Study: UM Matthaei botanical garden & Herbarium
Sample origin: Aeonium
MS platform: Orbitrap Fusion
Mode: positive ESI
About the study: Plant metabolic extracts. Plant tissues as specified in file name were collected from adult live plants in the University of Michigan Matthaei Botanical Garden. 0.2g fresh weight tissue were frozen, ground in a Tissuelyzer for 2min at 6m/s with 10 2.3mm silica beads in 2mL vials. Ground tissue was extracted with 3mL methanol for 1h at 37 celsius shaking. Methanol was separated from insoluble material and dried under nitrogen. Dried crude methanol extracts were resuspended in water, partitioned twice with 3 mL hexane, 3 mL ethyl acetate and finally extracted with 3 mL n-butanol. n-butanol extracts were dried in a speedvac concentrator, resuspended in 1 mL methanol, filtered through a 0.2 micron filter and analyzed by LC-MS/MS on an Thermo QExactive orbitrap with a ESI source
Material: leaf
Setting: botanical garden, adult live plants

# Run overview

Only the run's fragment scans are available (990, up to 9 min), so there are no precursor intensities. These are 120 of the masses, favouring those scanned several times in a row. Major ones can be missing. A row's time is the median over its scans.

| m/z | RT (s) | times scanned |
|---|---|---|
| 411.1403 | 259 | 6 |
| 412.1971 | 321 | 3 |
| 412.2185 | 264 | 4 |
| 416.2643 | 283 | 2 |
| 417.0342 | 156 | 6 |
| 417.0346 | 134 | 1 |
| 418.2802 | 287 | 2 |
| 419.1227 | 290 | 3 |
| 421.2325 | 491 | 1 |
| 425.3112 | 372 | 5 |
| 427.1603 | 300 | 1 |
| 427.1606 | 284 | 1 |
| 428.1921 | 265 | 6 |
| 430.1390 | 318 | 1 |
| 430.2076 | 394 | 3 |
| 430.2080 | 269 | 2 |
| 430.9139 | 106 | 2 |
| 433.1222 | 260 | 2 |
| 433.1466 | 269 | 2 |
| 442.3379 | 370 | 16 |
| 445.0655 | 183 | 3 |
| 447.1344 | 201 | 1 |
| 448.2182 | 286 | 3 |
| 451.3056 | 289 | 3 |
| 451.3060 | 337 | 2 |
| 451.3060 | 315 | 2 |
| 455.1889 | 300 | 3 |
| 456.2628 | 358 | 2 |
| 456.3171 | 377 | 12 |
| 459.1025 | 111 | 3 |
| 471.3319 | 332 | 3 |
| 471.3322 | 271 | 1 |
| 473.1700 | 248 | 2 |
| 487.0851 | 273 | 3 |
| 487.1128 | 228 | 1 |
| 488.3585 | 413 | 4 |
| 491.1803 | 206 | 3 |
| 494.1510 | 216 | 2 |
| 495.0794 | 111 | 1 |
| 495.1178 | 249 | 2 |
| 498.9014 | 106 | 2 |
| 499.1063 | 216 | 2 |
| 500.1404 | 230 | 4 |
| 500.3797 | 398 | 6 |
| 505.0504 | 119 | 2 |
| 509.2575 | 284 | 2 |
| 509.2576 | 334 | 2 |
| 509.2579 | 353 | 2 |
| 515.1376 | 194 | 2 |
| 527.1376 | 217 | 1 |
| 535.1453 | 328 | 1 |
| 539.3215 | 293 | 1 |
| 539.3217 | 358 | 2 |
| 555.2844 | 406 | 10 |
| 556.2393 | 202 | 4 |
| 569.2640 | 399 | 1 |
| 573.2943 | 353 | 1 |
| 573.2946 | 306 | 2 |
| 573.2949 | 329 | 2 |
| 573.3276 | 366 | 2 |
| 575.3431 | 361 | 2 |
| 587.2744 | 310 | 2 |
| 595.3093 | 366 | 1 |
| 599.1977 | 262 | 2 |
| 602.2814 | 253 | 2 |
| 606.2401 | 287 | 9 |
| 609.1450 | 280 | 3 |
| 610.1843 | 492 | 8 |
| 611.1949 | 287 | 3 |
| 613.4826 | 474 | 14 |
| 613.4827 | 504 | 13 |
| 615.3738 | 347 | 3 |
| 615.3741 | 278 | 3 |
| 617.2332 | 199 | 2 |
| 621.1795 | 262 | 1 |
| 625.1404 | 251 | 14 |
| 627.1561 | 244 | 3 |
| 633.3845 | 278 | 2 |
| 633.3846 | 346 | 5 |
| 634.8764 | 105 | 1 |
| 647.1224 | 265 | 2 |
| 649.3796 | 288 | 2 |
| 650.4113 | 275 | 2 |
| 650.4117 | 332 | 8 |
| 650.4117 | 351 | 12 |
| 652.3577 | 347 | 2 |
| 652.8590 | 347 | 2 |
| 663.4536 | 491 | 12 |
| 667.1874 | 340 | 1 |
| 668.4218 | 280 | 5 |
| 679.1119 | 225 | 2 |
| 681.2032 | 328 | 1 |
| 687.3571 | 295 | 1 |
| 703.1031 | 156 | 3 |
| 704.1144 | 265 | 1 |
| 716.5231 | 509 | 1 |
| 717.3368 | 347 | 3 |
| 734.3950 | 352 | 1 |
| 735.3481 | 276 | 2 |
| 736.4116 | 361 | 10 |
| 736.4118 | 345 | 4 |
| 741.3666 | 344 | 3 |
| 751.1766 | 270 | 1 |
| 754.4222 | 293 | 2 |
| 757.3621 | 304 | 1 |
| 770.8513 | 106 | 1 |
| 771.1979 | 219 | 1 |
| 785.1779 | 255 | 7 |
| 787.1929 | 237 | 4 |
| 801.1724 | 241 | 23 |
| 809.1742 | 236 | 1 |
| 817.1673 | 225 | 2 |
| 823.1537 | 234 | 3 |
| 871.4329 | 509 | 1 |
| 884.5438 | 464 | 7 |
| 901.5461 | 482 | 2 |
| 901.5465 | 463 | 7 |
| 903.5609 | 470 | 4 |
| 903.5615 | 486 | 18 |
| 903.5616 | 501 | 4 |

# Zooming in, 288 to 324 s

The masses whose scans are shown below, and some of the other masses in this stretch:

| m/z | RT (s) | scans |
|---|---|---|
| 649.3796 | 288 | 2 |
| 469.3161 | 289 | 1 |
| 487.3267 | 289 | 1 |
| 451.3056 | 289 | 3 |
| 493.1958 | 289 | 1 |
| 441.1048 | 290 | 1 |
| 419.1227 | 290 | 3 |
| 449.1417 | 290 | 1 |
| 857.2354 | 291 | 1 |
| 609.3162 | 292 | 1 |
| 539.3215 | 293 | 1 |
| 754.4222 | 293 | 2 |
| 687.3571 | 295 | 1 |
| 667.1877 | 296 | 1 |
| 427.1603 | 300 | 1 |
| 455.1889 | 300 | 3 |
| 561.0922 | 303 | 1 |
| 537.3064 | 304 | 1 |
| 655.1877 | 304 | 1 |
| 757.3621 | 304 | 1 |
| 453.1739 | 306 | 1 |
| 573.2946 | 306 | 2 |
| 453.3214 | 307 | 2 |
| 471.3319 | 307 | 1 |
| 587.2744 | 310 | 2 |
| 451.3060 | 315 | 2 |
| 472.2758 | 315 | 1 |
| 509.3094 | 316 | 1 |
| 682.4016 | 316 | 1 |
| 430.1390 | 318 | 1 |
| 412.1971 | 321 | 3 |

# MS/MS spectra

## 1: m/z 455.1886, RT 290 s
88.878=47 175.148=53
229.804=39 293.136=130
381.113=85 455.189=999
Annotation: Tentative composition C20H32NaO10+.
Fragment ions: 455.189 C20H32NaO10+ precursor | 293.136 C14H22NaO5+ | 175.148 C13H19+
Candidates for C20H32O10 [M+Na]+, with the chance of each: COC1=C(OC)C(O)C(CC=C(C)COC2OC(CO)C(O)C(O)C2O)C(C)C1=O, p=0.11 | none of these, p=0.89

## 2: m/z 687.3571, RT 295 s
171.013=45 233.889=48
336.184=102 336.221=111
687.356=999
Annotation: Tentative composition C42H47N4O5+. This scan alone may not settle the call.
Fragment ions: 687.356 C42H47N4O5+ precursor | 336.221 C22H28N2O+• | 336.184 C21H24N2O2+•

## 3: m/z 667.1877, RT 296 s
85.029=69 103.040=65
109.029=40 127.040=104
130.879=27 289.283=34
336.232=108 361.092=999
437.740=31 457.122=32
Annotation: C30H35O17+; most likely C30H34O17 as [M+H]+. No structure assigned.
Fragment ions: 361.092 C18H17O8+ | 127.040 C6H7O3+ | 103.040 C4H7O3+ | 85.029 C4H5O2+
Candidates for C30H34O17 [M+H]+, with the chance of each: COc1cc(-c2cc(=O)c3c(O)c(OC)c(OC(=O)CC(C)(O)CC(=O)O)c(OC)c3o2)ccc1OC1OC(CO)C(O)C(O)C1O, p=0.06 | COc1cc(-c2cc(=O)c3c(O)c(OC)c(OC4OC(COC(=O)CC(C)(O)CC(=O)O)C(O)C(O)C4O)c(OC)c3o2)ccc1O, p=0.05 | Sudachiin B, COc1cc(-c2cc(=O)c3c(O)c(OC)c(O)c(OC)c3o2)ccc1OC1OC(COC(=O)CC(C)(O)COC=O)C(O)C(O)C1O, p=0.05 | none of these, p=0.84

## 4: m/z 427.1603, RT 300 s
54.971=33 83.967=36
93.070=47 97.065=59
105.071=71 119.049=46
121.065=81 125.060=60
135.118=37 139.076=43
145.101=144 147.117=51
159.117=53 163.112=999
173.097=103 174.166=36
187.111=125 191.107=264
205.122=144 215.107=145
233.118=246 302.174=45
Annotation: Composition C20H27O10+; not identified further.
Fragment ions: 233.118 C14H17O3+ | 215.107 C14H15O2+ | 205.122 C13H17O2+ | 191.107 C12H15O2+ | 187.111 C13H15O+ | 173.097 C12H13O+ | 163.112 C11H15O+ | 159.117 C12H15+ | 147.117 C11H15+ | 145.101 C11H13+ | 139.076 C8H11O2+ | 125.060 C7H9O2+ | 121.065 C8H9O+ | 119.049 C8H7O+ | 105.071 C8H9+ | 97.065 C6H9O+ | 93.070 C7H9+

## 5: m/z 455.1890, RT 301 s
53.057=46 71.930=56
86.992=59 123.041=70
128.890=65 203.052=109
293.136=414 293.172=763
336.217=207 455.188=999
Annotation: C20H32NaO10+; most likely C20H32O10 as [M+Na]+. No structure assigned.
Fragment ions: 455.188 C20H32NaO10+ precursor | 293.172 C15H26NaO4+ | 293.136 C14H22NaO5+ | 123.041 C5H8NaO2+
Candidates for C20H32O10 [M+Na]+, with the chance of each: COC1=C(OC)C(O)C(CC=C(C)COC2OC(CO)C(O)C(O)C2O)C(C)C1=O, p=0.13 | none of these, p=0.87

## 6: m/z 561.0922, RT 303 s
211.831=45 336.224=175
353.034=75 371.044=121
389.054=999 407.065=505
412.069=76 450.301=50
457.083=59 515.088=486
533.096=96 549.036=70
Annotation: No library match. Formula candidates: C16H26NaO20+, score 0.08. Precursor loses CH2O2 to 515.088.

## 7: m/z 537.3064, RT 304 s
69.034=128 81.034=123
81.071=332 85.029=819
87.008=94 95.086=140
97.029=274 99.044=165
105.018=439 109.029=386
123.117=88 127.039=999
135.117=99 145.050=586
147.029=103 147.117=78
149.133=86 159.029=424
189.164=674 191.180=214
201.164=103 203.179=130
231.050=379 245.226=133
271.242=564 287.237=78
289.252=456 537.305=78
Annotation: Tentative composition C29H45O9+.
Fragment ions: 537.305 C29H45O9+ precursor | 289.252 C20H33O+ | 287.237 C20H31O+ | 271.242 C20H31+ | 245.226 C18H29+ | 231.050 C9H11O7+ | 203.179 C15H23+ | 201.164 C15H21+ | 191.180 C14H23+ | 189.164 C14H21+ | 159.029 C6H7O5+ | 149.133 C11H17+ | 147.117 C11H15+ | 147.029 C5H7O5+ | 145.050 C6H9O4+ | 135.117 C10H15+ | 127.039 C6H7O3+ | 123.117 C9H15+ | 109.029 C6H5O2+ | 105.018 C3H5O4+ | 99.044 C5H7O2+ | 97.029 C5H5O2+ | 95.086 C7H11+ | 87.008 C3H3O3+ | 85.029 C4H5O2+ | 81.071 C6H9+ | 81.034 C5H5O+ | 69.034 C4H5O+

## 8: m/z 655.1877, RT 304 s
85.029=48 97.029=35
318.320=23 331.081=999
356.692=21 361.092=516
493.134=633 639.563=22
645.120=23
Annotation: Composition C29H35O17+; not identified further.
Fragment ions: 493.134 C23H25O12+ | 361.092 C18H17O8+ | 331.081 C17H15O7+ | 85.029 C4H5O2+

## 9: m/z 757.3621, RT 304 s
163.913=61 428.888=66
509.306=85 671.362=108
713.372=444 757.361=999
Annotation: Tentative composition C35H58NaO16+.
Fragment ions: 757.361 C35H58NaO16+ precursor | 713.372 C34H58NaO14+ loss of CO2 | 671.362 C32H56NaO13+ loss of C3H2O3 | 509.306 C26H46NaO8+

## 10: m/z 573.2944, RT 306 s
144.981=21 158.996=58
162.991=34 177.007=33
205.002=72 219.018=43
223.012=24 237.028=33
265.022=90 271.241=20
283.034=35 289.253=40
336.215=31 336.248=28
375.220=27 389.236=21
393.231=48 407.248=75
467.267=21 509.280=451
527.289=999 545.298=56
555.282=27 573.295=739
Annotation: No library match. No confident formula. Precursor loses CH2O2 to 527.289, CH2O2 + H2O to 509.280.

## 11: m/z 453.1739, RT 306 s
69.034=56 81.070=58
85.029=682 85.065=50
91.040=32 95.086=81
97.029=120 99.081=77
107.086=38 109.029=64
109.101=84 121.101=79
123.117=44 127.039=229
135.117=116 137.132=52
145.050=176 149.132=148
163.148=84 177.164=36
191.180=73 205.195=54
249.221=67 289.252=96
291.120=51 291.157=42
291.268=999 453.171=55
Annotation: Composition C20H30NaO10+; not identified further. This scan alone may not settle the call.
Fragment ions: 453.171 C20H30NaO10+ precursor | 291.157 C15H24NaO4+ | 291.120 C14H20NaO5+ | 205.195 C15H25+ | 191.180 C14H23+ | 163.148 C12H19+ | 149.132 C11H17+ | 145.050 C6H9O4+ | 137.132 C10H17+ | 135.117 C10H15+ | 127.039 C6H7O3+ | 123.117 C9H15+ | 121.101 C9H13+ | 109.101 C8H13+ | 109.029 C6H5O2+ | 99.081 C6H11O+ | 97.029 C5H5O2+ | 95.086 C7H11+ | 85.065 C5H9O+ | 85.029 C4H5O2+ | 81.070 C6H9+ | 69.034 C4H5O+

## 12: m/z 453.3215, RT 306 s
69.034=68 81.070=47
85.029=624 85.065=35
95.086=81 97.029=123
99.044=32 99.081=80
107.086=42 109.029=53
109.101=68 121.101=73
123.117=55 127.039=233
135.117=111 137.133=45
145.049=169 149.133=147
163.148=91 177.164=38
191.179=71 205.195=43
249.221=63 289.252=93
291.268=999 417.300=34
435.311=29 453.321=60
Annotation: Tentative composition C26H45O6+.
Fragment ions: 453.321 C26H45O6+ precursor | 291.268 C20H35O+ | 289.252 C20H33O+ | 249.221 C17H29O+ | 205.195 C15H25+ | 191.179 C14H23+ | 163.148 C12H19+ | 149.133 C11H17+ | 145.049 C6H9O4+ | 137.133 C10H17+ | 135.117 C10H15+ | 127.039 C6H7O3+ | 123.117 C9H15+ | 121.101 C9H13+ | 109.101 C8H13+ | 109.029 C6H5O2+ | 107.086 C8H11+ | 99.081 C6H11O+ | 97.029 C5H5O2+ | 95.086 C7H11+ | 85.029 C4H5O2+ | 81.070 C6H9+ | 69.034 C4H5O+

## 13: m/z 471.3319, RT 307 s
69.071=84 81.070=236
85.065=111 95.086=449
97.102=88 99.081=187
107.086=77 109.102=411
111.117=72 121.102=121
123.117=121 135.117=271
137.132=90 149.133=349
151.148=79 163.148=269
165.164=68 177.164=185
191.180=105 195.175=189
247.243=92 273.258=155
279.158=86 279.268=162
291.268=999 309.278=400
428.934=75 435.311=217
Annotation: Composition C26H47O7+; not identified further.
Fragment ions: 435.311 C26H43O5+ loss of 2 H2O | 309.278 C20H37O2+ | 291.268 C20H35O+ | 279.268 C19H35O+ | 273.258 C20H33+ | 247.243 C18H31+ | 195.175 C13H23O+ | 191.180 C14H23+ | 177.164 C13H21+ | 165.164 C12H21+ | 163.148 C12H19+ | 151.148 C11H19+ | 149.133 C11H17+ | 137.132 C10H17+ | 135.117 C10H15+ | 123.117 C9H15+ | 121.102 C9H13+ | 111.117 C8H15+ | 109.102 C8H13+ | 107.086 C8H11+ | 99.081 C6H11O+ | 97.102 C7H13+ | 95.086 C7H11+ | 85.065 C5H9O+ | 81.070 C6H9+ | 69.071 C5H9+

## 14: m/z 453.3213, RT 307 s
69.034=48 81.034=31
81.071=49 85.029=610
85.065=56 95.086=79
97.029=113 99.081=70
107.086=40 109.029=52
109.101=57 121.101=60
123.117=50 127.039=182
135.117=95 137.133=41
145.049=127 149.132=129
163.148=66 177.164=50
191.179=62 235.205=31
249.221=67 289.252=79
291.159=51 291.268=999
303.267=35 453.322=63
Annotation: Tentative composition C26H45O6+.
Fragment ions: 453.322 C26H45O6+ precursor | 291.268 C20H35O+ | 289.252 C20H33O+ | 249.221 C17H29O+ | 191.179 C14H23+ | 177.164 C13H21+ | 163.148 C12H19+ | 149.132 C11H17+ | 145.049 C6H9O4+ | 137.133 C10H17+ | 135.117 C10H15+ | 127.039 C6H7O3+ | 123.117 C9H15+ | 121.101 C9H13+ | 109.101 C8H13+ | 109.029 C6H5O2+ | 99.081 C6H11O+ | 97.029 C5H5O2+ | 95.086 C7H11+ | 85.065 C5H9O+ | 85.029 C4H5O2+ | 81.071 C6H9+ | 69.034 C4H5O+

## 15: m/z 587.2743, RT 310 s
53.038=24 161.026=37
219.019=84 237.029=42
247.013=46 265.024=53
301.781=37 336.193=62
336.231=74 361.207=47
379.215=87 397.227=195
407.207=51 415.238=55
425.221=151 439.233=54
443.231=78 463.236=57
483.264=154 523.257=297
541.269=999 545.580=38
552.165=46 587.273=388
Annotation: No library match. Formula candidates: C25H49O11P2+, score 0.16. Precursor loses CH2O2 to 541.269, CH2O2 + H2O to 523.257, C6H10O5 to 425.221.

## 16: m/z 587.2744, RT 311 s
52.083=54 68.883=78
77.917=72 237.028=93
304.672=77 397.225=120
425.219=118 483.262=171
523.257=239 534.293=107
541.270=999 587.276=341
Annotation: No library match. Formula candidates: C32H40N2NaO7+, score 0.09. Precursor loses CH2O2 to 541.270, CH2O2 + H2O to 523.257.

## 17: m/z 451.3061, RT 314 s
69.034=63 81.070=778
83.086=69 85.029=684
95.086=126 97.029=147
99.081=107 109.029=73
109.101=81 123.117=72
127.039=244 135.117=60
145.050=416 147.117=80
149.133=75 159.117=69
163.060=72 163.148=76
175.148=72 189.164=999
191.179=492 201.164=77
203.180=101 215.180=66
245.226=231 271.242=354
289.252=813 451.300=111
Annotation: Composition C26H43O6+; not identified further.
Fragment ions: 289.252 C20H33O+ | 271.242 C20H31+ | 245.226 C18H29+ | 215.180 C16H23+ | 203.180 C15H23+ | 201.164 C15H21+ | 191.179 C14H23+ | 189.164 C14H21+ | 175.148 C13H19+ | 163.148 C12H19+ | 163.060 C6H11O5+ | 159.117 C12H15+ | 149.133 C11H17+ | 147.117 C11H15+ | 145.050 C6H9O4+ | 135.117 C10H15+ | 127.039 C6H7O3+ | 123.117 C9H15+ | 109.101 C8H13+ | 109.029 C6H5O2+ | 99.081 C6H11O+ | 97.029 C5H5O2+ | 95.086 C7H11+ | 85.029 C4H5O2+ | 83.086 C6H11+ | 81.070 C6H9+ | 69.034 C4H5O+

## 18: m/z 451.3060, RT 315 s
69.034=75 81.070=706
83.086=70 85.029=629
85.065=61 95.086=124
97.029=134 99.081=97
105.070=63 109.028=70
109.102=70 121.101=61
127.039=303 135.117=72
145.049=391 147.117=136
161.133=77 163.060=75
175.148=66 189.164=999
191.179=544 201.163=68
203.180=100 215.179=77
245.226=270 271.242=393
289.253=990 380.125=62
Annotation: Composition C26H43O6+; not identified further.
Fragment ions: 289.253 C20H33O+ | 271.242 C20H31+ | 245.226 C18H29+ | 215.179 C16H23+ | 203.180 C15H23+ | 201.163 C15H21+ | 191.179 C14H23+ | 189.164 C14H21+ | 175.148 C13H19+ | 163.060 C6H11O5+ | 161.133 C12H17+ | 147.117 C11H15+ | 145.049 C6H9O4+ | 135.117 C10H15+ | 127.039 C6H7O3+ | 121.101 C9H13+ | 109.102 C8H13+ | 109.028 C6H5O2+ | 105.070 C8H9+ | 99.081 C6H11O+ | 97.029 C5H5O2+ | 95.086 C7H11+ | 85.065 C5H9O+ | 85.029 C4H5O2+ | 83.086 C6H11+ | 81.070 C6H9+ | 69.034 C4H5O+

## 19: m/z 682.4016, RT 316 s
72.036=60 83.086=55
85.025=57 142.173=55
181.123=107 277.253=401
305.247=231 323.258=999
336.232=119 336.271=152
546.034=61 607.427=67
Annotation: C32H60NO14+; most likely C32H56O14 as [M+NH4]+. No structure assigned.
Fragment ions: 336.232 C23H30NO+ | 323.258 C20H35O3+ | 305.247 C20H33O2+ | 277.253 C19H33O+ | 181.123 C11H17O2+ | 83.086 C6H11+

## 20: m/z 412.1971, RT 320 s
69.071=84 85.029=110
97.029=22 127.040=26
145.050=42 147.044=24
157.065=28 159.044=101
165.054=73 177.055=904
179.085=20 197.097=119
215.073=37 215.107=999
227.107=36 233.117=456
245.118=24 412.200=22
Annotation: C20H30NO8+; most likely C20H26O8 as [M+NH4]+. No structure assigned.
Fragment ions: 412.200 C20H30NO8+ precursor | 233.117 C14H17O3+ | 215.107 C14H15O2+ | 197.097 C14H13O+ | 177.055 C10H9O3+ | 165.054 C9H9O3+ | 159.044 C10H7O2+ | 145.050 C6H9O4+ | 85.029 C4H5O2+ | 69.071 C5H9+
Candidates for C20H26O8 [M+NH4]+, with the chance of each: CC(C)=CCc1cc(C=CC(=O)O)ccc1OC1OC(CO)C(O)C(O)C1O (in silico), p=0.16 | none of these, p=0.84

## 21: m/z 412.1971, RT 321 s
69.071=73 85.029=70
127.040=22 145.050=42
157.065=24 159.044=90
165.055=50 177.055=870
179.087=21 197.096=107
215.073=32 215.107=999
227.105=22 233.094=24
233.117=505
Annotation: C20H30NO8+; most likely C20H26O8 as [M+NH4]+. No structure assigned.
Fragment ions: 233.117 C14H17O3+ | 215.107 C14H15O2+ | 197.096 C14H13O+ | 177.055 C10H9O3+ | 165.055 C9H9O3+ | 159.044 C10H7O2+ | 145.050 C6H9O4+ | 85.029 C4H5O2+ | 69.071 C5H9+
Candidates for C20H26O8 [M+NH4]+, with the chance of each: CC(C)=CCc1cc(C=CC(=O)O)ccc1OC1OC(CO)C(O)C(O)C1O (in silico), p=0.16 | none of these, p=0.84

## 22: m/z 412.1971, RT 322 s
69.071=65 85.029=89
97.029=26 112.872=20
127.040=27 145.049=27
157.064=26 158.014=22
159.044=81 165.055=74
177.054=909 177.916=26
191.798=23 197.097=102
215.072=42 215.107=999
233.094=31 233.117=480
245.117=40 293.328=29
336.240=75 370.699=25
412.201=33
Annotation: C20H30NO8+; most likely C20H26O8 as [M+NH4]+. No structure assigned.
Fragment ions: 412.201 C20H30NO8+ precursor | 233.117 C14H17O3+ | 215.107 C14H15O2+ | 197.097 C14H13O+ | 177.054 C10H9O3+ | 165.055 C9H9O3+ | 159.044 C10H7O2+ | 85.029 C4H5O2+ | 69.071 C5H9+
Candidates for C20H26O8 [M+NH4]+, with the chance of each: CC(C)=CCc1cc(C=CC(=O)O)ccc1OC1OC(CO)C(O)C(O)C1O (in silico), p=0.16 | none of these, p=0.84

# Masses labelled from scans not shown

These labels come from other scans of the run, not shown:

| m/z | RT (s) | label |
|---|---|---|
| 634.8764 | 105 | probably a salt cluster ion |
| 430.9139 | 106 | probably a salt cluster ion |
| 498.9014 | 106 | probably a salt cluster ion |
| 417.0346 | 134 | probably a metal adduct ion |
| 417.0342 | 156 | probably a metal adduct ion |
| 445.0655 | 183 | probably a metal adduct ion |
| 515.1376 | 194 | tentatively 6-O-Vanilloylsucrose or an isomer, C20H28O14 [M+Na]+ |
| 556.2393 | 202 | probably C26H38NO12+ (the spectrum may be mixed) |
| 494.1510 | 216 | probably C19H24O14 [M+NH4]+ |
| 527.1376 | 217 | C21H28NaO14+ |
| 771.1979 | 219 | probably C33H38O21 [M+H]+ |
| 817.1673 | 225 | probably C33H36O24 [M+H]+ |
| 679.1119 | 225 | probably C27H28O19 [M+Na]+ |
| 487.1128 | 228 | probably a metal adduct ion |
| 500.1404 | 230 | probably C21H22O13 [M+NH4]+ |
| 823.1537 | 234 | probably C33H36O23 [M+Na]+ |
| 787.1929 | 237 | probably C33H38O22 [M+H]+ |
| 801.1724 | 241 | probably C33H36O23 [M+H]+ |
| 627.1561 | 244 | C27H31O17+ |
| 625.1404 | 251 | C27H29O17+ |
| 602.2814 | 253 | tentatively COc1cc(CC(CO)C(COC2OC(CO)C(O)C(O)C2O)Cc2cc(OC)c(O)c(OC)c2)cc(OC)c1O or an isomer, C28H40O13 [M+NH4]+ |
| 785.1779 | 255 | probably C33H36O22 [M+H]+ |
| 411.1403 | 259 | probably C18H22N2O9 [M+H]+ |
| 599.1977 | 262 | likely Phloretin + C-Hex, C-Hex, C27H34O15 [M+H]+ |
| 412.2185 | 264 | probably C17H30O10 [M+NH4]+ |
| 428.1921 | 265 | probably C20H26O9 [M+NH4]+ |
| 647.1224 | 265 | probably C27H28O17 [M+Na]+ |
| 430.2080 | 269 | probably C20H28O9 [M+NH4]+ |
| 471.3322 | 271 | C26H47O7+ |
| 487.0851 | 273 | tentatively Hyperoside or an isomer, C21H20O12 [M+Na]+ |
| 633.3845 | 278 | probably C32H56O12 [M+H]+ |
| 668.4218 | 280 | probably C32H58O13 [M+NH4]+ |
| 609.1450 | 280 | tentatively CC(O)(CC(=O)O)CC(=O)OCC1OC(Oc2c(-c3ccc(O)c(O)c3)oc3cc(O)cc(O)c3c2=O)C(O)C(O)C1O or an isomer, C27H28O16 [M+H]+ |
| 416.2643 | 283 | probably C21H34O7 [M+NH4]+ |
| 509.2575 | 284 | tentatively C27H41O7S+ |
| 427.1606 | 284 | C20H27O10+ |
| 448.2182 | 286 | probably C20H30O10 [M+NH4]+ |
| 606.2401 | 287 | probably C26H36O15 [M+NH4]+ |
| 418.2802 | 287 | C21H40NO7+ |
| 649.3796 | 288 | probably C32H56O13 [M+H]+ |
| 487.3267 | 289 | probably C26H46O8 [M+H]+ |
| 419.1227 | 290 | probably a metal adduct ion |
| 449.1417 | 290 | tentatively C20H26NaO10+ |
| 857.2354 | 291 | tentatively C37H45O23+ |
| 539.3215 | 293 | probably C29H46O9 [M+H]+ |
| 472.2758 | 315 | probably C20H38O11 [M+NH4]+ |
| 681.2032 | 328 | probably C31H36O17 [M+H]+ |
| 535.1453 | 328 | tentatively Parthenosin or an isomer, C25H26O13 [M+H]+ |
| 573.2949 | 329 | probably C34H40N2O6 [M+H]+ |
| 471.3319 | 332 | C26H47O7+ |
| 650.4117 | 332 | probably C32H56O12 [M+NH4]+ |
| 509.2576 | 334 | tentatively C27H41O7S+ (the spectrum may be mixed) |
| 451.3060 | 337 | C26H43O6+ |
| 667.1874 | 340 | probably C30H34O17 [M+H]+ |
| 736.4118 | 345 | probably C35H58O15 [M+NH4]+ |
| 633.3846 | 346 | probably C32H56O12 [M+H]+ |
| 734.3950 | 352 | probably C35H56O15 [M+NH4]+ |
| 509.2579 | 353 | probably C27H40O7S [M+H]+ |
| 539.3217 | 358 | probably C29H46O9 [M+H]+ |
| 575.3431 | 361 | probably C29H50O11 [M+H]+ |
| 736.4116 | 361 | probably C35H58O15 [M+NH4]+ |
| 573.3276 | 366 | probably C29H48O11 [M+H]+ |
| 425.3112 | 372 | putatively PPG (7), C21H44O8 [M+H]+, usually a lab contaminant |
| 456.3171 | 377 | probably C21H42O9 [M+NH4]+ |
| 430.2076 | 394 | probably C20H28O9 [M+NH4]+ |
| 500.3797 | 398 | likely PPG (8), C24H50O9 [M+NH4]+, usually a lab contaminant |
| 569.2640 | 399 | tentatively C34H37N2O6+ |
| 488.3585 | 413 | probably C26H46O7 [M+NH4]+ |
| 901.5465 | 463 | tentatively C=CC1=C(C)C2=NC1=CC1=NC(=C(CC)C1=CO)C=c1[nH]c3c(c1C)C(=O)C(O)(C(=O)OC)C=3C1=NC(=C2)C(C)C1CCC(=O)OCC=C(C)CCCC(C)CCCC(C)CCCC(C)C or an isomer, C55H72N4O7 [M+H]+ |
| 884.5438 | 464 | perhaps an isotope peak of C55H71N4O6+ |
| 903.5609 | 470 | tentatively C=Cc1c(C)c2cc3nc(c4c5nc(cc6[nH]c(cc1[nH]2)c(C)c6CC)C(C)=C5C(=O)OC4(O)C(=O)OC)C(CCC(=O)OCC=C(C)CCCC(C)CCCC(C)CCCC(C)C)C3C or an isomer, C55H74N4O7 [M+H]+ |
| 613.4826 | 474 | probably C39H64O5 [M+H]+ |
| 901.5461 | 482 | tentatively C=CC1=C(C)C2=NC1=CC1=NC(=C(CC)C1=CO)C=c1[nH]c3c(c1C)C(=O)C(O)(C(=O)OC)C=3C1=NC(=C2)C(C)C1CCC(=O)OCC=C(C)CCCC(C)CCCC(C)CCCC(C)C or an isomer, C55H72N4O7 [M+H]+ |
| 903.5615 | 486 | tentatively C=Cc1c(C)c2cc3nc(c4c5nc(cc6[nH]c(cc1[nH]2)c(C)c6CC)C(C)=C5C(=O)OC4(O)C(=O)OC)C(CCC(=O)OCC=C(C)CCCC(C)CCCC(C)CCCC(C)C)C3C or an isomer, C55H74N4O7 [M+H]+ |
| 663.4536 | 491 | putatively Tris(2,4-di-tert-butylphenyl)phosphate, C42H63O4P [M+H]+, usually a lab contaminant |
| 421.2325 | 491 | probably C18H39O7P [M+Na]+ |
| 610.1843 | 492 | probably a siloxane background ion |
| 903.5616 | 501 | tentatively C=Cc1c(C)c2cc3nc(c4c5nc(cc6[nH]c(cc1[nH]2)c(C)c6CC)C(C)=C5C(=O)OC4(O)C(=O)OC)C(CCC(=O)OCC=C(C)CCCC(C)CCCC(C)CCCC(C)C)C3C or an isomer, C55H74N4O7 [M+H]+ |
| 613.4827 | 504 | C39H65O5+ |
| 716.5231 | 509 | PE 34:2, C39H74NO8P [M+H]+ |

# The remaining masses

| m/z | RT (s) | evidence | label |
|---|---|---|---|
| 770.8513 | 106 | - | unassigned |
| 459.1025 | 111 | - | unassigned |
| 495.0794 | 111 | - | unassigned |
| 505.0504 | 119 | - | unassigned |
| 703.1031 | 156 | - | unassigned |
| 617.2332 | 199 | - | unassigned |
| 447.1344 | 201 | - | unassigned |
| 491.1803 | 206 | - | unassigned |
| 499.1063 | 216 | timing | probably [M+Na]+ of the molecule that gives 494.1510 (C19H24O14) |
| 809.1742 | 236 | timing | probably [M+Na]+ of the molecule that gives 787.1929 (C33H38O22) |
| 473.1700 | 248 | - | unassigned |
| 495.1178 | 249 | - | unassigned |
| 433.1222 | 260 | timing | probably [M+Na]+ of the molecule that gives 411.1403 (C18H22N2O9) |
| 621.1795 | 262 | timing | probably [M+Na]+ of the molecule that gives 599.1977 (likely Phloretin + C-Hex, C-Hex) |
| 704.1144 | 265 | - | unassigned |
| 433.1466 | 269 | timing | probably [M+Na]+ of the molecule that gives 428.1921 (C20H26O9) |
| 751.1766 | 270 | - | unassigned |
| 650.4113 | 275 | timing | probably [M+NH4]+ of the molecule that gives 633.3845 (C32H56O12) |
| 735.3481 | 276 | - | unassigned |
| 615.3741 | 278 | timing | probably [M+H-H2O]+ of the molecule that gives 633.3845 (C32H56O12) |
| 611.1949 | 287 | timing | probably [M+Na]+ of the molecule that gives 606.2401 (C26H36O15) |
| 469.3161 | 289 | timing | probably [M+H-H2O]+ of the molecule that gives 487.3267 (C26H46O8) |
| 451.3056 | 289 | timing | probably [M+H-2H2O]+ of the molecule that gives 487.3267 (C26H46O8) |
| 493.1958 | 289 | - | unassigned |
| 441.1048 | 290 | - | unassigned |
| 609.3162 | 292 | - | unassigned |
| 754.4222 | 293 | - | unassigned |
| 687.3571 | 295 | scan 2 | tentatively C42H47N4O5+ |
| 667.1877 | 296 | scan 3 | probably C30H34O17 [M+H]+ |
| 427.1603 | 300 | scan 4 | C20H27O10+ |
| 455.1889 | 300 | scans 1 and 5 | probably C20H32O10 [M+Na]+ |
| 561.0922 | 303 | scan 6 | unassigned |
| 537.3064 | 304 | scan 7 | tentatively C29H45O9+ |
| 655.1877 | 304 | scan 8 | C29H35O17+ |
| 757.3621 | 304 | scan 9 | tentatively C35H58NaO16+ |
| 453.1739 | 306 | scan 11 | probably C20H30NaO10+ |
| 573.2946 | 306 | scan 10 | unassigned |
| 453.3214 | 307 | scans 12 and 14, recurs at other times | tentatively C26H45O6+ (perhaps background, or a peak's tail) |
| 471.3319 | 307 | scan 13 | C26H47O7+ |
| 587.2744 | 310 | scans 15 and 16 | unassigned |
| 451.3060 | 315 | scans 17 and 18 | C26H43O6+ |
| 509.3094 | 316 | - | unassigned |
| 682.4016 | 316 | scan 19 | probably C32H56O14 [M+NH4]+ |
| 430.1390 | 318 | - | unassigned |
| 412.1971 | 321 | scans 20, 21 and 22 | probably C20H26O8 [M+NH4]+ |
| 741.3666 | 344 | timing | probably [M+Na]+ of the molecule that gives 736.4118 (C35H58O15) |
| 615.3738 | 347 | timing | probably [M+H-H2O]+ of the molecule that gives 633.3846 (C32H56O12) |
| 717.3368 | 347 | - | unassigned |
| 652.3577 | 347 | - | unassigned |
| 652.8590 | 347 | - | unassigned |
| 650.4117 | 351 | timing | probably [M+NH4]+ of the molecule that gives 633.3846 (C32H56O12) |
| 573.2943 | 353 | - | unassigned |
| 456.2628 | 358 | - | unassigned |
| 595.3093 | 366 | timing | probably [M+Na]+ of the molecule that gives 573.3276 (C29H48O11) |
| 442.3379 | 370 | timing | probably [M+NH4]+ of the molecule that gives 425.3112 (putatively PPG (7)), usually a lab contaminant |
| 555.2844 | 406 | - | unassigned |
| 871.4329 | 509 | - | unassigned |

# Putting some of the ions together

- At 216 s, 2 masses probably come from one molecule, C19H24O14: 494.1510 [M+NH4]+ and 499.1063 [M+Na]+.
- At 237 s, 2 masses probably come from one molecule, C33H38O22: 787.1929 [M+H]+ and 809.1742 [M+Na]+.
- At 259 s, 2 masses probably come from one molecule, C18H22N2O9: 411.1403 [M+H]+ and 433.1222 [M+Na]+.
- At 262 s, 2 masses probably come from one molecule, likely Phloretin + C-Hex, C-Hex (C27H34O15): 599.1977 [M+H]+ and 621.1795 [M+Na]+.
- At 265 s, 2 masses probably come from one molecule, C20H26O9: 428.1921 [M+NH4]+ and 433.1466 [M+Na]+.
- At 278 s, 3 masses probably come from one molecule, C32H56O12: 633.3845 [M+H]+, 650.4113 [M+NH4]+ and 615.3741 [M+H-H2O]+.
- At 287 s, 2 masses probably come from one molecule, C26H36O15: 606.2401 [M+NH4]+ and 611.1949 [M+Na]+.
- At 289 s, 3 masses probably come from one molecule, C26H46O8: 487.3267 [M+H]+, 469.3161 [M+H-H2O]+ and 451.3056 [M+H-2H2O]+.
- At 345 s, 2 masses probably come from one molecule, C35H58O15: 736.4118 [M+NH4]+ and 741.3666 [M+Na]+.
- At 346 s, 3 masses probably come from one molecule, C32H56O12: 633.3846 [M+H]+, 650.4117 [M+NH4]+ and 615.3738 [M+H-H2O]+.
- At 366 s, 2 masses probably come from one molecule, C29H48O11: 573.3276 [M+H]+ and 595.3093 [M+Na]+.
- At 372 s, 2 masses probably come from one molecule, putatively PPG (7) (C21H44O8), usually a lab contaminant: 425.3112 [M+H]+ and 442.3379 [M+NH4]+.